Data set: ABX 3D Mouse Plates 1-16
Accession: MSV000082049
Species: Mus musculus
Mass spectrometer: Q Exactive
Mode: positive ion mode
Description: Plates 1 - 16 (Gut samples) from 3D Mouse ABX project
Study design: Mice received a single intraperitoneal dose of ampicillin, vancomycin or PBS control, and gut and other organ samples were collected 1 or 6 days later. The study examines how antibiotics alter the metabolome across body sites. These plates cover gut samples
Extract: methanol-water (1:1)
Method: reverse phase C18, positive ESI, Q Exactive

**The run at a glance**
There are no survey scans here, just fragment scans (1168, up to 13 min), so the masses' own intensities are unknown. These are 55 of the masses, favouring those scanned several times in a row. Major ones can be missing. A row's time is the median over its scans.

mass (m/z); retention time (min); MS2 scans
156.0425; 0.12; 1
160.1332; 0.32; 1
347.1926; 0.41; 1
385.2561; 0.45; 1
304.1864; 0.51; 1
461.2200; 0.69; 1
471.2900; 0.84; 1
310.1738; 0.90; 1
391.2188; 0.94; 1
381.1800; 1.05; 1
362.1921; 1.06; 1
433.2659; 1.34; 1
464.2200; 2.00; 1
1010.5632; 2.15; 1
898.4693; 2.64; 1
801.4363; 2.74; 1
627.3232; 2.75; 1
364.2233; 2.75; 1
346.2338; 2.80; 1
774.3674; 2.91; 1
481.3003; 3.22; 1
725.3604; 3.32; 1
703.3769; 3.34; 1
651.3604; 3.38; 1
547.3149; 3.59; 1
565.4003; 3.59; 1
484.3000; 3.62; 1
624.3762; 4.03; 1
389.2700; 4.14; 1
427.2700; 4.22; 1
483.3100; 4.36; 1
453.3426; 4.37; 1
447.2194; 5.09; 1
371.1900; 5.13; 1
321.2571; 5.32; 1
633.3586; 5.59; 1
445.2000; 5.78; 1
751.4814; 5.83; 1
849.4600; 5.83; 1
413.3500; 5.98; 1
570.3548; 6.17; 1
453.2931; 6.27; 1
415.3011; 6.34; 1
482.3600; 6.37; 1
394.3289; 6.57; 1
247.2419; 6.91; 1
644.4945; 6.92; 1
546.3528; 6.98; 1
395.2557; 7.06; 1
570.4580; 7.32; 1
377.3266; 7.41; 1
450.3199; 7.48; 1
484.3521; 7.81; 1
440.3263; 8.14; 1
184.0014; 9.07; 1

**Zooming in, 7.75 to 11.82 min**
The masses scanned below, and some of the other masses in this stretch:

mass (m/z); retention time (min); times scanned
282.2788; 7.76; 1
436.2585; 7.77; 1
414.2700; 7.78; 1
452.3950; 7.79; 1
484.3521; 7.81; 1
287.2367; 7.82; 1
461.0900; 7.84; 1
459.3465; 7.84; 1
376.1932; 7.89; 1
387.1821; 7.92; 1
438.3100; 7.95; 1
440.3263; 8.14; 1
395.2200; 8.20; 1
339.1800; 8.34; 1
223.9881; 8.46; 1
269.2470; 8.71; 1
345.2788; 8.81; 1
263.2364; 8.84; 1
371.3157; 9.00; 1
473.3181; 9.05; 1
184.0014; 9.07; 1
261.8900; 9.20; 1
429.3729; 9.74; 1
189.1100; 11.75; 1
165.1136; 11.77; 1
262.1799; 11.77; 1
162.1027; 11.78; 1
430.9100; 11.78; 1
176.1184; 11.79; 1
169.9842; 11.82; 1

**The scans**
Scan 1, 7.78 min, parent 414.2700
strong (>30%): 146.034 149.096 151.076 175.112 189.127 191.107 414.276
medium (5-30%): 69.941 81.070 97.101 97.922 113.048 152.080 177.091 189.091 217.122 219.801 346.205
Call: Low-mass fragments fit 149.096 C10H13O+, 97.101 C7H13+, 81.070 C6H9+.

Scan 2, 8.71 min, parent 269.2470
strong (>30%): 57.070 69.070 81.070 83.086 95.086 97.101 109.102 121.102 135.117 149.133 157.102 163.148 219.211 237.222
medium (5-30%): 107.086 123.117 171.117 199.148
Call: Composition C17H33O2+; not identified further. Class: Fatty Acyls.
Peak assignments: m/z 57.070 C4H9+ | m/z 69.070 C5H9+ | m/z 81.070 C6H9+ | m/z 83.086 C6H11+ | m/z 95.086 C7H11+ | m/z 97.101 C7H13+ | m/z 107.086 C8H11+ | m/z 109.102 C8H13+ | m/z 121.102 C9H13+ | m/z 123.117 C9H15+ | m/z 135.117 C10H15+ | m/z 219.211 C16H27+ | m/z 237.222 C16H29O+
Structure candidates for C17H34O3 [M+H-H2O]+, most likely first: methyl 7-hydroxyhexadecanoate, CCCCCCCCCC(O)CCCCCC(=O)OC: 0.07 | methyl 10-hydroxyhexadecanoate, CCCCCCC(O)CCCCCCCCC(=O)OC: 0.07 | methyl 8-hydroxyhexadecanoate, CCCCCCCCC(O)CCCCCCC(=O)OC: 0.06 | methyl 6-hydroxyhexadecanoate, CCCCCCCCCCC(O)CCCCC(=O)OC: 0.05 | methyl 9-hydroxyhexadecanoate, CCCCCCCC(O)CCCCCCCC(=O)OC: 0.03 | not listed: 0.72

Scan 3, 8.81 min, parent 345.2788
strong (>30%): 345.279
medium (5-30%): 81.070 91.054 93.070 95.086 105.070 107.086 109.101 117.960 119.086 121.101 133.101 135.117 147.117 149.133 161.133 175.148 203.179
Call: Composition C23H37O2+; not identified further.
Peak assignments: m/z 81.070 C6H9+ | m/z 91.054 C7H7+ | m/z 93.070 C7H9+ | m/z 95.086 C7H11+ | m/z 105.070 C8H9+ | m/z 107.086 C8H11+ | m/z 109.101 C8H13+ | m/z 119.086 C9H11+ | m/z 121.101 C9H13+ | m/z 133.101 C10H13+ | m/z 135.117 C10H15+ | m/z 147.117 C11H15+ | m/z 149.133 C11H17+ | m/z 161.133 C12H17+ | m/z 175.148 C13H19+ | m/z 203.179 C15H23+ | m/z 345.279 C23H37O2+ precursor

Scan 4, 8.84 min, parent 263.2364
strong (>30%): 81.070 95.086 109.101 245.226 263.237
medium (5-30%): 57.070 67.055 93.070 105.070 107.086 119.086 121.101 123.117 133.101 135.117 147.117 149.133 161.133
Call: Composition C18H31O+; not identified further.
Peak assignments: m/z 57.070 C4H9+ | m/z 67.055 C5H7+ | m/z 81.070 C6H9+ | m/z 93.070 C7H9+ | m/z 95.086 C7H11+ | m/z 105.070 C8H9+ | m/z 107.086 C8H11+ | m/z 109.101 C8H13+ | m/z 119.086 C9H11+ | m/z 121.101 C9H13+ | m/z 123.117 C9H15+ | m/z 133.101 C10H13+ | m/z 135.117 C10H15+ | m/z 147.117 C11H15+ | m/z 149.133 C11H17+ | m/z 161.133 C12H17+ | m/z 245.226 C18H29+ | m/z 263.237 C18H31O+ precursor

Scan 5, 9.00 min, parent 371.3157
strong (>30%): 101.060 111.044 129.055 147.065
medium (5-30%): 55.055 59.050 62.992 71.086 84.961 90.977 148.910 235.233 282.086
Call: C22H42O4, [M+H]+: Di(2-ethylhexyl) adipate or an isomer (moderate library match). CCCCC(CC)COC(=O)CCCCC(=O)OCC(CC)CCCC.
Peak assignments: m/z 55.055 C4H7+ | m/z 59.050 C3H7O+ | m/z 71.086 C5H11+ | m/z 101.060 C5H9O2+ | m/z 111.044 C6H7O2+ | m/z 129.055 C6H9O3+ | m/z 147.065 C6H11O4+

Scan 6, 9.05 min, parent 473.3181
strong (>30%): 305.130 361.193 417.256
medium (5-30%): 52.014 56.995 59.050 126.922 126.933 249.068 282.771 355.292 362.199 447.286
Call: Likely formula C29H45O3P ([M+H]+, ion C29H46O3P+). Class: Benzene and substituted derivatives.
Peak assignments: m/z 249.068 C13H14O3P+ | m/z 305.130 C17H22O3P+ | m/z 361.193 C21H30O3P+ | m/z 417.256 C25H38O3P+
Structure candidates for C29H45O3P [M+H]+, most likely first: CC(C)(C)c1ccc(OP(C)(=O)Oc2ccc(C(C)(C)C)cc2C(C)(C)C)c(C(C)(C)C)c1: 0.25 | bis(2,4-ditert-butylphenyl) methyl phosphite, COP(Oc1ccc(C(C)(C)C)cc1C(C)(C)C)Oc1ccc(C(C)(C)C)cc1C(C)(C)C: 0.14 | Cc1cc(C(C)(C)C)c(OP(O)Oc2ccc(C(C)(C)C)cc2C(C)(C)C)c(C(C)(C)C)c1: 0.11 | not listed: 0.50

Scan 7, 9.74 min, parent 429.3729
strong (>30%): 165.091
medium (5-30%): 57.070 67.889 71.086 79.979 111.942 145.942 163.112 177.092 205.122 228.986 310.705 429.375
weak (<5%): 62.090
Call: Composition C29H49O2+; not identified further.
Peak assignments: m/z 57.070 C4H9+ | m/z 71.086 C5H11+ | m/z 163.112 C11H15O+ | m/z 165.091 C10H13O2+ | m/z 177.092 C11H13O2+ | m/z 205.122 C13H17O2+ | m/z 429.375 C29H49O2+ precursor
Structure candidates, most likely first: Cc1c(C)c2c(c(C)c1O)CCC(C)(C=CCC(C)CCCC(C)CCCC(C)C)O2 as [M+H]+: 0.25 | 13-hydroxy-alpha-tocopherol, Cc1c(C)c2c(c(C)c1O)CCC(C)(CCCC(C)CCCC(C)CCCC(C)CO)O2 as [M+H-H2O]+: 0.05 | C=C(C)C(CCC(C)CCCC(C)C)CCC1(C)CCc2c(C)c(O)c(C)c(C)c2O1 as [M+H]+: 0.04 | Cc1c(C)c2c(c(C)c1O)CCC(C)(CCCC(C)CCCC(C)CCCC(C)(C)O)O2 as [M+H-H2O]+: 0.04 | not listed: 0.62

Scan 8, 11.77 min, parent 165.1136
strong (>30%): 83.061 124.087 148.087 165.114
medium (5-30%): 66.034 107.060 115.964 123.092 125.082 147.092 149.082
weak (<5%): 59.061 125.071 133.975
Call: Composition C8H13N4+; not identified further.
Peak assignments: m/z 59.061 C2H7N2+ | m/z 66.034 C4H4N+ | m/z 83.061 C4H7N2+ | m/z 107.060 C6H7N2+ | m/z 123.092 C7H11N2+ | m/z 124.087 C6H10N3+ | m/z 125.082 C5H9N4+ | m/z 148.087 C8H10N3+ | m/z 149.082 C7H9N4+ | m/z 165.114 C8H13N4+ precursor

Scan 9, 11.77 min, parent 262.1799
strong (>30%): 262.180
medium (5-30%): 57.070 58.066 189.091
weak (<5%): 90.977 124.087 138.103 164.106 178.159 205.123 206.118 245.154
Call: Composition C16H24NO2+; not identified further.
Peak assignments: m/z 57.070 C4H9+ | m/z 58.066 C3H8N+ | m/z 178.159 C12H20N+ | m/z 189.091 C12H13O2+ | m/z 205.123 C13H17O2+ | m/z 206.118 C12H16NO2+ | m/z 245.154 C16H21O2+ | m/z 262.180 C16H24NO2+ precursor

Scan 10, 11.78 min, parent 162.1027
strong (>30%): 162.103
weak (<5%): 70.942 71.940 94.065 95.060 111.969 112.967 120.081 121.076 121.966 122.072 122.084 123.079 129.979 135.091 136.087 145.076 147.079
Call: Composition C9H12N3+; not identified further.
Peak assignments: m/z 94.065 C6H8N+ | m/z 95.060 C5H7N2+ | m/z 120.081 C8H10N+ | m/z 121.076 C7H9N2+ | m/z 122.072 C6H8N3+ | m/z 122.084 C7H10N2+• | m/z 123.079 C6H9N3+• | m/z 135.091 C8H11N2+ | m/z 136.087 C7H10N3+ | m/z 145.076 C9H9N2+ | m/z 147.079 C8H9N3+• | m/z 162.103 C9H12N3+ precursor

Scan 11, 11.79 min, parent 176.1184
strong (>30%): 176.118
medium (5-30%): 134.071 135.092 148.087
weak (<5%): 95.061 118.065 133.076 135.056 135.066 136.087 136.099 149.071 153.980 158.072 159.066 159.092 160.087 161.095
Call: Composition C10H14N3+; not identified further.
Peak assignments: m/z 95.061 C5H7N2+ | m/z 118.065 C8H8N+ | m/z 133.076 C8H9N2+ | m/z 134.071 C7H8N3+ | m/z 135.092 C8H11N2+ | m/z 136.087 C7H10N3+ | m/z 136.099 C8H12N2+• | m/z 148.087 C8H10N3+ | m/z 159.092 C10H11N2+ | m/z 160.087 C9H10N3+ | m/z 161.095 C9H11N3+• | m/z 176.118 C10H14N3+ precursor

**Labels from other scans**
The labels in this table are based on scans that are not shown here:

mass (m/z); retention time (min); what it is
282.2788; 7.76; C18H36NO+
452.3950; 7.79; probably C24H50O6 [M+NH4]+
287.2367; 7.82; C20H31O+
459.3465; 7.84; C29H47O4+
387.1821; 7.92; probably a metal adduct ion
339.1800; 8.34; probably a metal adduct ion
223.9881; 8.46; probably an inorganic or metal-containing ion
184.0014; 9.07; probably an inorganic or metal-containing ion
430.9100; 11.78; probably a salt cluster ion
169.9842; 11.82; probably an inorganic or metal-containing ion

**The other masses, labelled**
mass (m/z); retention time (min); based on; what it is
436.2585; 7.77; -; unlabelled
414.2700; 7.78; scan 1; unlabelled
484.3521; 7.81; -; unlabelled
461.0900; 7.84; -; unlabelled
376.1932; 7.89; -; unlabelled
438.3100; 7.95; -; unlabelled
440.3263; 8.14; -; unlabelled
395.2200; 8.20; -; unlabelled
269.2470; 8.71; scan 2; C17H33O2+
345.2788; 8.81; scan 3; C23H37O2+
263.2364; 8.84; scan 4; C18H31O+
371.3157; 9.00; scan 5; tentatively Di(2-ethylhexyl) adipate or an isomer, C22H42O4 [M+H]+, usually a lab contaminant
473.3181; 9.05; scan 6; probably C29H45O3P [M+H]+
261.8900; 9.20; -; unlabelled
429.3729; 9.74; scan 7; C29H49O2+
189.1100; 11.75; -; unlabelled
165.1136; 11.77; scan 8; C8H13N4+
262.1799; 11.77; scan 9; C16H24NO2+
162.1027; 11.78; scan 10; C9H12N3+
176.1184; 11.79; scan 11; C10H14N3+